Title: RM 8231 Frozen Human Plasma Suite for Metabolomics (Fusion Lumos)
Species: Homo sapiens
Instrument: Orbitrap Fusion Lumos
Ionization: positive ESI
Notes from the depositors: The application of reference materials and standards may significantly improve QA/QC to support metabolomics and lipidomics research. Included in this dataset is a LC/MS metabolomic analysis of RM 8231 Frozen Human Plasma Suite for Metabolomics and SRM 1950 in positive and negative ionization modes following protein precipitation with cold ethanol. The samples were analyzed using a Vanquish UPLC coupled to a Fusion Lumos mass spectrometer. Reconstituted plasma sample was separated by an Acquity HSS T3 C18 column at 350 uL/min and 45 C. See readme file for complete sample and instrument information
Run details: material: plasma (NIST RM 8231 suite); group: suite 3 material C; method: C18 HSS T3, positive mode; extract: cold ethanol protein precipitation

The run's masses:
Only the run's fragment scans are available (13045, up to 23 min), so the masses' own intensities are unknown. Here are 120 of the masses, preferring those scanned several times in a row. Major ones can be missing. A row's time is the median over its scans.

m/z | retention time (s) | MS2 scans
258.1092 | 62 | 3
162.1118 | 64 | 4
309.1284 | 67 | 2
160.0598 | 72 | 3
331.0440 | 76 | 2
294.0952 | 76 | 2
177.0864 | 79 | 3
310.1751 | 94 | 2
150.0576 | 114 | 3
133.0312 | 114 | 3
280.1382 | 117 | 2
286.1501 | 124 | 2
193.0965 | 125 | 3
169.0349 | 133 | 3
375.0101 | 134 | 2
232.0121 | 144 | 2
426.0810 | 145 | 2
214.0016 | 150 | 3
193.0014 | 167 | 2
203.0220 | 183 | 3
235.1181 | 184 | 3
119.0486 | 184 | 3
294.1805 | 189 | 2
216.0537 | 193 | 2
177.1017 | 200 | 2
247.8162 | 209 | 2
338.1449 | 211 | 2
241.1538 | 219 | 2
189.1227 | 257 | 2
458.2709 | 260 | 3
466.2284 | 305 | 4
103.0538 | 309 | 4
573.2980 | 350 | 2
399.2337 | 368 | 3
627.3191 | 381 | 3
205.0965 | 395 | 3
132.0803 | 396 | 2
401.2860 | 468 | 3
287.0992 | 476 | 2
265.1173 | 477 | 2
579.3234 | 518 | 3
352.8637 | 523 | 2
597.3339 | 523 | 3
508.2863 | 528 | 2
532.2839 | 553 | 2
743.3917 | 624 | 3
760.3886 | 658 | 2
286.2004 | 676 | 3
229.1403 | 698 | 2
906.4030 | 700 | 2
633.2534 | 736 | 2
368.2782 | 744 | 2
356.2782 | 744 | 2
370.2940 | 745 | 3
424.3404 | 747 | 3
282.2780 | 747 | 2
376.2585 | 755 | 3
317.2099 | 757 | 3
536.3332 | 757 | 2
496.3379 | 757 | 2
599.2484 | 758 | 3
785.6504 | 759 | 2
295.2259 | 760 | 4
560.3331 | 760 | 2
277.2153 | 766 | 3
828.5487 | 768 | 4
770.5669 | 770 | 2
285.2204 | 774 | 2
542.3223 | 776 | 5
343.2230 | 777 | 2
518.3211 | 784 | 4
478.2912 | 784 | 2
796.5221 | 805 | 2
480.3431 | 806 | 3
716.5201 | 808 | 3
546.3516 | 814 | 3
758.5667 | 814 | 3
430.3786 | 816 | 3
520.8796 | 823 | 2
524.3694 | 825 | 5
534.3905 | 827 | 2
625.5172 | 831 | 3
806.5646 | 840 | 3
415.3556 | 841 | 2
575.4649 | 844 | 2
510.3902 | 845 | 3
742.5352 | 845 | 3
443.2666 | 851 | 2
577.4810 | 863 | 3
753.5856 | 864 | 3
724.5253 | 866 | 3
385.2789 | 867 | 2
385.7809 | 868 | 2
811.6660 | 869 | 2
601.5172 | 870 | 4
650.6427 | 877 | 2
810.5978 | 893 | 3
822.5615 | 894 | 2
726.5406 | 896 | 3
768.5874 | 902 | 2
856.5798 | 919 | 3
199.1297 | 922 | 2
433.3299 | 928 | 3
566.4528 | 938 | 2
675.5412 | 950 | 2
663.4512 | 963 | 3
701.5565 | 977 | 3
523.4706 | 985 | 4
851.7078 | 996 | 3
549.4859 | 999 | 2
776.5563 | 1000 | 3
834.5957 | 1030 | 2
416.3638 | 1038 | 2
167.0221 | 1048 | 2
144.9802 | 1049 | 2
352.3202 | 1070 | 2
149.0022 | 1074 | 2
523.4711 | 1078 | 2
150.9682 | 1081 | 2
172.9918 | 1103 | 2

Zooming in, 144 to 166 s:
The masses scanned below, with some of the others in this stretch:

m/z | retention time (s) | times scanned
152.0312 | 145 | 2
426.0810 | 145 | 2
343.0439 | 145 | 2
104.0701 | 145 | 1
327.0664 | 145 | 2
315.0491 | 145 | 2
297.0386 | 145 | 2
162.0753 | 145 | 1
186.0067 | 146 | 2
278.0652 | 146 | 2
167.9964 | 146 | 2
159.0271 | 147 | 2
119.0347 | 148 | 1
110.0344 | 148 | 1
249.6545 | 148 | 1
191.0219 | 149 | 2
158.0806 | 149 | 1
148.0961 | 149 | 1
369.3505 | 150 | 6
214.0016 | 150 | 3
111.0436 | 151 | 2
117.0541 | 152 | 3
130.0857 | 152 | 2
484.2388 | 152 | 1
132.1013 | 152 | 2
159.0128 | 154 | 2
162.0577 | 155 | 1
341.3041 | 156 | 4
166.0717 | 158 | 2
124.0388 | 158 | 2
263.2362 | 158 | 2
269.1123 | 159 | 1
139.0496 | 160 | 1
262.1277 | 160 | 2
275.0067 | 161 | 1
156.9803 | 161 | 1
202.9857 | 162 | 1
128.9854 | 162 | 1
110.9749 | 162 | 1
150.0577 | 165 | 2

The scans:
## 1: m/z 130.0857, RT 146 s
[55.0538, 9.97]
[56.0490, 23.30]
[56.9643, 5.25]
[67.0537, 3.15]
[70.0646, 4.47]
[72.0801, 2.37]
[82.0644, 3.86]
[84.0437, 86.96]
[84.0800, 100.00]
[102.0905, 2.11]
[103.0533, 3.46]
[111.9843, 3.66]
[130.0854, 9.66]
Composition C6H12NO2+; not identified further. (p = 1.00).
Peak formulas, by exact mass: 130.0854: C6H12NO2+ (precursor); 84.0800: C5H10N+ (CH2O2 lost); 84.0437: C4H6NO+ (C2H6O lost); 70.0646: C4H8N+ (C2H4O2 lost); 56.0490: C3H6N+ (C3H6O2 lost); 55.0538: C4H7+ (C2H5NO2 lost)

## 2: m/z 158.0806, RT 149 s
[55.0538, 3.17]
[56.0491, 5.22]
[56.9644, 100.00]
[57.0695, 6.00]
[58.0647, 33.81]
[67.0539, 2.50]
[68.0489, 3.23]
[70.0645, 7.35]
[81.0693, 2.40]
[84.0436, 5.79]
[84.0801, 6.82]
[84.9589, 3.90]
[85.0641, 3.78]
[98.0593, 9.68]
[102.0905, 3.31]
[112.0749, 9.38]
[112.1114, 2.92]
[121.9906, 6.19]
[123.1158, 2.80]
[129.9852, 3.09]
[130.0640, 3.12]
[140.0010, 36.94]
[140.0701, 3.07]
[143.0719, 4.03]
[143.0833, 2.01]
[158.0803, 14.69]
Likely formula C7H11NO3 ([M+H]+, ion C7H12NO3+). Some main peaks are unassigned, so the spectrum may be mixed.

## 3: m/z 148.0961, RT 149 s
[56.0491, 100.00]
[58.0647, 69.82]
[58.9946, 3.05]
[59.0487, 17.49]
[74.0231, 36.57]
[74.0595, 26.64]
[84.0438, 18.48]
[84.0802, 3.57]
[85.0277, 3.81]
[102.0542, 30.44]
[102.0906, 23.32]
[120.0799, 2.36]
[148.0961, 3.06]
Composition C6H14NO3+; not identified further. (p = 1.00). Class: Carboxylic acids and derivatives.
Peak formulas, by exact mass: 148.0961: C6H14NO3+ (precursor); 102.0906: C5H12NO+ (CH2O2 lost); 102.0542: C4H8NO2+ (C2H6O lost); 84.0438: C4H6NO+; 74.0595: C3H8NO+ (C3H6O2 lost); 74.0231: C2H4NO2+ (C4H10O lost); 59.0487: C3H7O+ (C3H7NO2 lost); 58.0647: C3H8N+ (C3H6O3 lost); 56.0491: C3H6N+ (C3H8O3 lost)

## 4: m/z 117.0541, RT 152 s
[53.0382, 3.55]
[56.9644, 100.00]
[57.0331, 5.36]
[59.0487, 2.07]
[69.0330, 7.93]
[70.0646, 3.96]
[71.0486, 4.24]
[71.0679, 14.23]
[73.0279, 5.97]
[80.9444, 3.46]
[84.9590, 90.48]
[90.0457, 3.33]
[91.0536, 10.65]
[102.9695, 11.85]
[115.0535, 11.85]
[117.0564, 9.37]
Best ion formula, uncertain: C5H9O3+. This spectrum alone may not be enough to confirm it. Some main peaks are unassigned, so the spectrum may be mixed.

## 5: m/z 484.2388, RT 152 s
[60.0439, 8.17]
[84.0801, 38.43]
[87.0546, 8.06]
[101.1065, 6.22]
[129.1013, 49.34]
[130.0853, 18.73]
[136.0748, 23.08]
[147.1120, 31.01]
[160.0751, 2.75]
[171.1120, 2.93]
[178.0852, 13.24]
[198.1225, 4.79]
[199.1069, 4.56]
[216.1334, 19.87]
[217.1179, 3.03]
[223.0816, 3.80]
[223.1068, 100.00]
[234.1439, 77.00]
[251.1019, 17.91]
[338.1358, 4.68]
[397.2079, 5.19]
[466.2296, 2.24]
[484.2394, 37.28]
Likely formula C21H33N5O8 ([M+H]+, ion C21H34N5O8+). (p = 1.00).
Peak formulas, by exact mass: 484.2394: C21H34N5O8+ (precursor); 251.1019: C12H15N2O4+; 234.1439: C9H20N3O4+; 223.1068: C11H15N2O3+; 216.1334: C9H18N3O3+; 199.1069: C9H15N2O3+; 198.1225: C9H16N3O2+; 178.0852: C10H12NO2+; 147.1120: C6H15N2O2+; 136.0748: C8H10NO+; 130.0853: C6H12NO2+; 129.1013: C6H13N2O+; 101.1065: C5H13N2+; 87.0546: C3H7N2O+; 84.0801: C5H10N+; 60.0439: C2H6NO+
Structure candidates for C21H33N5O8 [M+H]+, most likely first: NCCCCC(NC(=O)C(CO)NC(=O)C(Cc1ccc(O)cc1)NC(=O)C(N)CO)C(=O)O (in silico): 21%; none of these: 79%

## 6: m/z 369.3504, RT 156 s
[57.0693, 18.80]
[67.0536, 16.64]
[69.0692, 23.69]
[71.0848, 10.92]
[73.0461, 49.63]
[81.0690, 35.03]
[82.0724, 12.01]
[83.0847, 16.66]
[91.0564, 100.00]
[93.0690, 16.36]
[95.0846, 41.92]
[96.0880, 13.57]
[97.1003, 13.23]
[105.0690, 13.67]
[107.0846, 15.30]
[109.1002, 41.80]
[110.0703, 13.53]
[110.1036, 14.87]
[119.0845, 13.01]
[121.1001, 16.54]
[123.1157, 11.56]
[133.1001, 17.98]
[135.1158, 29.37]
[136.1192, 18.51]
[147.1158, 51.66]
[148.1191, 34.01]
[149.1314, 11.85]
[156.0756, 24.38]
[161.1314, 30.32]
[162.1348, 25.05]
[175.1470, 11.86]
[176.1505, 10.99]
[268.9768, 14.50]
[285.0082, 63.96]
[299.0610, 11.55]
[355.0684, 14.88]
Composition C27H45+; not identified further. (p = 0.98). Class: Steroids and steroid derivatives. A better scan would help confirm this.
Peak formulas, by exact mass: 175.1470: C13H19+ (C14H26 lost); 161.1314: C12H17+; 149.1314: C11H17+; 147.1158: C11H15+; 135.1158: C10H15+; 133.1001: C10H13+; 123.1157: C9H15+; 121.1001: C9H13+; 119.0845: C9H11+; 109.1002: C8H13+; 107.0846: C8H11+; 105.0690: C8H9+; 97.1003: C7H13+; 95.0846: C7H11+; 93.0690: C7H9+; 83.0847: C6H11+; 81.0690: C6H9+; 71.0848: C5H11+; 69.0692: C5H9+; 67.0536: C5H7+; 57.0693: C4H9+
Structure candidates, most likely first: Cholestan-3-One, CC(C)CCCC(C)C1CCC2C3CCC4CC(=O)CCC4(C)C3CCC12C as [M+H-H2O]+: 16%; 5-beta-cholestan-3-beta,6-beta-diol, CC(C)CCCC(C)C1CCC2C3CC(O)C4CC(O)CCC4(C)C3CCC12C as [M+H-2H2O]+: 6%; 5beta-cholestane-3alpha,7alpha-diol, CC(C)CCCC(C)C1CCC2C3C(O)CC4CC(O)CCC4(C)C3CCC12C as [M+H-2H2O]+: 6%; 5alpha-Hydroxycholesterol, CC(C)CCCC(C)C1CCC2C3CCC4(O)CC(O)CCC4(C)C3CCC12C as [M+H-2H2O]+: 5%; CC(C)CCCC(C)C1CCC2C3CCC4CC(O)CC(O)C4(C)C3CCC12C as [M+H-2H2O]+: 5%; none of these: 62%

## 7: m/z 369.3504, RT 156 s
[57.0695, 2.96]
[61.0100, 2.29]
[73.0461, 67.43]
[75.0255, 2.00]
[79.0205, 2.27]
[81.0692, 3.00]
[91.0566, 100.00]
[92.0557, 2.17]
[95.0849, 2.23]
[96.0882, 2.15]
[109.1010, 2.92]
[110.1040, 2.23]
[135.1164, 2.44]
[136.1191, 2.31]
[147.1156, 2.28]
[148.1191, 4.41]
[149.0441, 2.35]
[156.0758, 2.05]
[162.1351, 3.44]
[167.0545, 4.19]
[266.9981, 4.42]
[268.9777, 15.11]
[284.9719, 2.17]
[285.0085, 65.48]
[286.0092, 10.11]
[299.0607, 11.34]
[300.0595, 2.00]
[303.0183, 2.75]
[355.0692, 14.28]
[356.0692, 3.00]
Reads as siloxane background ion. (p = 0.95)

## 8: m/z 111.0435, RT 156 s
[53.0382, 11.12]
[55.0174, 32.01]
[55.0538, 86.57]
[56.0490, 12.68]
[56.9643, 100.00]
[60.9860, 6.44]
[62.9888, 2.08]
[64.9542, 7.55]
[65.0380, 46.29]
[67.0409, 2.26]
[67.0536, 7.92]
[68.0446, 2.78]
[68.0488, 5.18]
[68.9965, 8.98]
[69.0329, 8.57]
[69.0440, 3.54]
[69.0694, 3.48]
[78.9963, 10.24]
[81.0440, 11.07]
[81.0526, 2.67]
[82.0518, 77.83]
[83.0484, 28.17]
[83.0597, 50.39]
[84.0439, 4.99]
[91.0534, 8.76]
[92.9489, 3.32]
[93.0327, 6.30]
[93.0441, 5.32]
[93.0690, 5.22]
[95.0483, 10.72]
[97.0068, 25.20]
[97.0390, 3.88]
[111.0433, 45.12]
Likely formula C6H6O2 ([M+H]+, ion C6H7O2+).

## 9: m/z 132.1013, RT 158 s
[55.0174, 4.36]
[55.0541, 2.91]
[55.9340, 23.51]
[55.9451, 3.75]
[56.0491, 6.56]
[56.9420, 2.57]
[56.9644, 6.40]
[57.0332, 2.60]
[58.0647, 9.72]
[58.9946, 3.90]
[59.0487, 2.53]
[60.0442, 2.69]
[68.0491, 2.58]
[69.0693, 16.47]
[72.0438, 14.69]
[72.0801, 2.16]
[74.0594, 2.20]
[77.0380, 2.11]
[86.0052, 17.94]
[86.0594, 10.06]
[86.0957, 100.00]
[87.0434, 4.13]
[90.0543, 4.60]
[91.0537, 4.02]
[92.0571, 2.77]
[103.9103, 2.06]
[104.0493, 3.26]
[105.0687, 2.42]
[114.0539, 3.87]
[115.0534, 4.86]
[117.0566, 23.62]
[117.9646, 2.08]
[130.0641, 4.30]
Tentatively Isoleucine, CCC(C)C(N)C(=O)O or a related isomer (C6H13NO2, [M+H]+). (p = 0.52). Class: Carboxylic acids and derivatives.
Peak formulas, by exact mass: 90.0543: C3H8NO2+ (C3H6 lost); 87.0434: C4H7O2+ (C2H7N lost); 86.0957: C5H12N+ (CH2O2 lost); 86.0594: C4H8NO+ (C2H6O lost); 72.0438: C3H6NO+ (C3H8O lost); 69.0693: C5H9+ (CH5NO2 lost); 58.0647: C3H8N+ (C3H6O2 lost); 56.0491: C3H6N+ (C3H8O2 lost); 55.0174: C3H3O+

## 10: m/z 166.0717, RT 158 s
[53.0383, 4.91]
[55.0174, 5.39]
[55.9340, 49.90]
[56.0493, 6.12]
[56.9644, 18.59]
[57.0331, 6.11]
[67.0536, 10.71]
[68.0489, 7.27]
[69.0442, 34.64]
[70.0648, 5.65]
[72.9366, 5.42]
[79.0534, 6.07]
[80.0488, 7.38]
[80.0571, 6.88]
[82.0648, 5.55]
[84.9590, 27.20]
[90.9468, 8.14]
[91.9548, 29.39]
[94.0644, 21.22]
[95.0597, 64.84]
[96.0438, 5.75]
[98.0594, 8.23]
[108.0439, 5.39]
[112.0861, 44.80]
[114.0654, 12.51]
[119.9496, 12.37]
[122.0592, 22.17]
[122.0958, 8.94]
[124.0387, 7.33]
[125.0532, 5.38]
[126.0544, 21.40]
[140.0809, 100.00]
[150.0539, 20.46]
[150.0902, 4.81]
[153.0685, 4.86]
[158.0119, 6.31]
Best ion formula, uncertain: C6H8N5O+. A better scan would help confirm this. Some main peaks are unassigned, so the spectrum may be mixed.

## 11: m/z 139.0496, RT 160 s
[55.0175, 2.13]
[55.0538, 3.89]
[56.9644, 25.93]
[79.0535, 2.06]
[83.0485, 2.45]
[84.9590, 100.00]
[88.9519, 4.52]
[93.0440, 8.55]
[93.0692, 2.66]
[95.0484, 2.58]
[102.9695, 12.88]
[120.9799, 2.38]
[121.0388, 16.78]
Composition C6H7N2O2+; not identified further. Some main peaks are unassigned, so the spectrum may be mixed.

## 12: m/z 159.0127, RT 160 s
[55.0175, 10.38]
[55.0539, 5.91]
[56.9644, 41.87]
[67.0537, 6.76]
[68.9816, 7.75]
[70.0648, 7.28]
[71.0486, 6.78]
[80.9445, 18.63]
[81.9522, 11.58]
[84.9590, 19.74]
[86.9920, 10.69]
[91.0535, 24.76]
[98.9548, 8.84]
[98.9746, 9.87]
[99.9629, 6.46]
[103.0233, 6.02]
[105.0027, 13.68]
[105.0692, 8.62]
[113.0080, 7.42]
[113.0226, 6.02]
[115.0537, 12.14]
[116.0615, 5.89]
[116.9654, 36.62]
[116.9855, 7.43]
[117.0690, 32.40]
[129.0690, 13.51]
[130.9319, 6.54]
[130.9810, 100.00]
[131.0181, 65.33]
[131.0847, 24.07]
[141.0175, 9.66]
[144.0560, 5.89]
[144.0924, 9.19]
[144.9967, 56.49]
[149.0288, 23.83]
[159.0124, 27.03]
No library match. No confident formula. Precursor loses CO to 131.0181, C2H4 to 130.9810, C3H6 to 116.9654. Small ions: 55.0539 C4H7+.

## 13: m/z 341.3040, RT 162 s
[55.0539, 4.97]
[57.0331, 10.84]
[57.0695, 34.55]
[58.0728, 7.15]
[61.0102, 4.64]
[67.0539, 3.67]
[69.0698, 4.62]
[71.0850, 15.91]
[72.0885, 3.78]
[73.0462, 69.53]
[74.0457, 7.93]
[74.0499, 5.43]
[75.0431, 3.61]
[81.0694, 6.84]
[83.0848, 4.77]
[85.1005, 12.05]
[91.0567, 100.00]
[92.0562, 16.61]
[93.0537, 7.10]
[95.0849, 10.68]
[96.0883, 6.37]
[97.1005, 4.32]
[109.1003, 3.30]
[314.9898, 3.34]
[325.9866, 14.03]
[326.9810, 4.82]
Composition C21H41O3+; not identified further. A better scan would help confirm this. Some main peaks are unassigned, so the spectrum may be mixed.

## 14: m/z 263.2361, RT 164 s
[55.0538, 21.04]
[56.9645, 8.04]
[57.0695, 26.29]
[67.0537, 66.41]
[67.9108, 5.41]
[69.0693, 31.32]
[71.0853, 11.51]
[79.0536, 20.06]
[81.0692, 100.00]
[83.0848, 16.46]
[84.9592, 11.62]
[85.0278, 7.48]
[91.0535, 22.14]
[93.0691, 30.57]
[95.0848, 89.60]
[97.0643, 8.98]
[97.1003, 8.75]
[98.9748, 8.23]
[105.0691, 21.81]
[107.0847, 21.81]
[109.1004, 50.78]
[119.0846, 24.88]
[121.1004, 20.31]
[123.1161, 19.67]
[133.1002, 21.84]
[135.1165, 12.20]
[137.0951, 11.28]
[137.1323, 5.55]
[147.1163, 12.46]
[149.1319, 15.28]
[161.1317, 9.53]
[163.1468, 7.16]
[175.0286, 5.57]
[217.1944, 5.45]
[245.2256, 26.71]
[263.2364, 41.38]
Composition C18H31O+; not identified further. (p = 1.00).
Peak formulas, by exact mass: 263.2364: C18H31O+ (precursor); 245.2256: C18H29+ (H2O lost); 217.1944: C16H25+ (C2H6O lost); 163.1468: C12H19+ (C6H12O lost); 161.1317: C12H17+ (C6H14O lost); 149.1319: C11H17+ (C7H14O lost); 147.1163: C11H15+ (C7H16O lost); 137.1323: C10H17+ (C8H14O lost); 137.0951: C9H13O+ (C9H18 lost); 135.1165: C10H15+ (C8H16O lost); 133.1002: C10H13+ (C8H18O lost); 123.1161: C9H15+ (C9H16O lost); 121.1004: C9H13+ (C9H18O lost); 119.0846: C9H11+ (C9H20O lost); 109.1004: C8H13+ (C10H18O lost); 107.0847: C8H11+ (C10H20O lost); 105.0691: C8H9+ (C10H22O lost); 97.1003: C7H13+ (C11H18O lost); 97.0643: C6H9O+ (C12H22 lost); 95.0848: C7H11+ (C11H20O lost); 93.0691: C7H9+ (C11H22O lost); 91.0535: C7H7+ (C11H24O lost); 83.0848: C6H11+ (C12H20O lost); 81.0692: C6H9+ (C12H22O lost); 79.0536: C6H7+ (C12H24O lost); 71.0853: C5H11+ (C13H20O lost); 69.0693: C5H9+ (C13H22O lost); 67.0537: C5H7+ (C13H24O lost); 57.0695: C4H9+; 55.0538: C4H7+

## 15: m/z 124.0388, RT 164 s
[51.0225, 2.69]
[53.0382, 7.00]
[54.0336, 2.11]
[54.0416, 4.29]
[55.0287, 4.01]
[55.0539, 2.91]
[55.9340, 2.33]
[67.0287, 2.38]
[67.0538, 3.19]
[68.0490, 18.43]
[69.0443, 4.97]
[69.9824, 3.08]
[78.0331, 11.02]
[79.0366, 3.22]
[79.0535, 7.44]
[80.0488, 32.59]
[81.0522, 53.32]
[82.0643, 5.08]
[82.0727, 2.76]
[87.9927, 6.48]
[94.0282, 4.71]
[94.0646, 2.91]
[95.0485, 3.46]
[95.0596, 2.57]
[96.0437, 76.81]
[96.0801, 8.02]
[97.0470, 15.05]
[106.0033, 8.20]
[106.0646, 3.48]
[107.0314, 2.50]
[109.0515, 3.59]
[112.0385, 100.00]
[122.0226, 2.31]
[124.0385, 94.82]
Likely formula C6H5NO2 ([M+H]+, ion C6H6NO2+). (p = 0.81).
Peak formulas, by exact mass: 124.0385: C6H6NO2+ (precursor); 96.0437: C5H6NO+ (CO lost); 94.0282: C5H4NO+ (CH2O lost); 80.0488: C5H6N+ (CO2 lost); 78.0331: C5H4N+ (CH2O2 lost); 68.0490: C4H6N+ (C2O2 lost); 53.0382: C4H5+ (C2HNO2 lost)

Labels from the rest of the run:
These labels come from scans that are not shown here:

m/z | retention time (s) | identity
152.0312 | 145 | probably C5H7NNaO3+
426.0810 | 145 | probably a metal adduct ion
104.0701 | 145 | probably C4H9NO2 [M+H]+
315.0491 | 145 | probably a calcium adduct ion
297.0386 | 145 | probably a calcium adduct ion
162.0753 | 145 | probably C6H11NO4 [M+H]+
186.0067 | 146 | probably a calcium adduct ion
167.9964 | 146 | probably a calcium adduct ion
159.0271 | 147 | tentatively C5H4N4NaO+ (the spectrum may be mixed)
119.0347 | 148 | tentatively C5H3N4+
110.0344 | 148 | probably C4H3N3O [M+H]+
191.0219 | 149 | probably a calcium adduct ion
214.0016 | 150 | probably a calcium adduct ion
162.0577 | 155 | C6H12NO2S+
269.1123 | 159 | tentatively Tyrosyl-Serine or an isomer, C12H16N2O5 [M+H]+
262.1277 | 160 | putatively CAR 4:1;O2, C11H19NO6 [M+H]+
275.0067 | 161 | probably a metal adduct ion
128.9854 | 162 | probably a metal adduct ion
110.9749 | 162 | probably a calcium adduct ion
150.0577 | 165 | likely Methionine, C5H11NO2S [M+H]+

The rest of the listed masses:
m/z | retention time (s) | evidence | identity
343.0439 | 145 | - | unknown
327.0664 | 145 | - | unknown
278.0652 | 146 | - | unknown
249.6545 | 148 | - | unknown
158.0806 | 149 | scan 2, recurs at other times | probably C7H11NO3 [M+H]+ (the spectrum may be mixed) (perhaps background, or a peak's tail)
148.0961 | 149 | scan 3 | C6H14NO3+
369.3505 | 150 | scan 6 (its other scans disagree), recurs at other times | probably C27H45+ (perhaps background, or a peak's tail)
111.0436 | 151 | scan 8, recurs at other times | probably C6H6O2 [M+H]+ (perhaps background, or a peak's tail)
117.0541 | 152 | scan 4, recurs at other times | tentatively C5H9O3+ (the spectrum may be mixed) (perhaps background, or a peak's tail)
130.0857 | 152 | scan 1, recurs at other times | C6H12NO2+ (perhaps background, or a peak's tail)
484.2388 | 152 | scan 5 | probably C21H33N5O8 [M+H]+
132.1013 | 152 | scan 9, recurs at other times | tentatively Isoleucine or an isomer, C6H13NO2 [M+H]+ (perhaps background, or a peak's tail)
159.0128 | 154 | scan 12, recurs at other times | unknown (perhaps background, or a peak's tail)
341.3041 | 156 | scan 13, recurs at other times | probably C21H41O3+ (the spectrum may be mixed) (perhaps background, or a peak's tail)
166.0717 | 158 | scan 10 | tentatively C6H8N5O+ (the spectrum may be mixed)
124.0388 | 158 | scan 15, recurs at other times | probably C6H5NO2 [M+H]+ (perhaps background, or a peak's tail)
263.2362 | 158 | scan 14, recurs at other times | C18H31O+ (perhaps background, or a peak's tail)
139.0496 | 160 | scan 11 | probably C6H7N2O2+ (the spectrum may be mixed)
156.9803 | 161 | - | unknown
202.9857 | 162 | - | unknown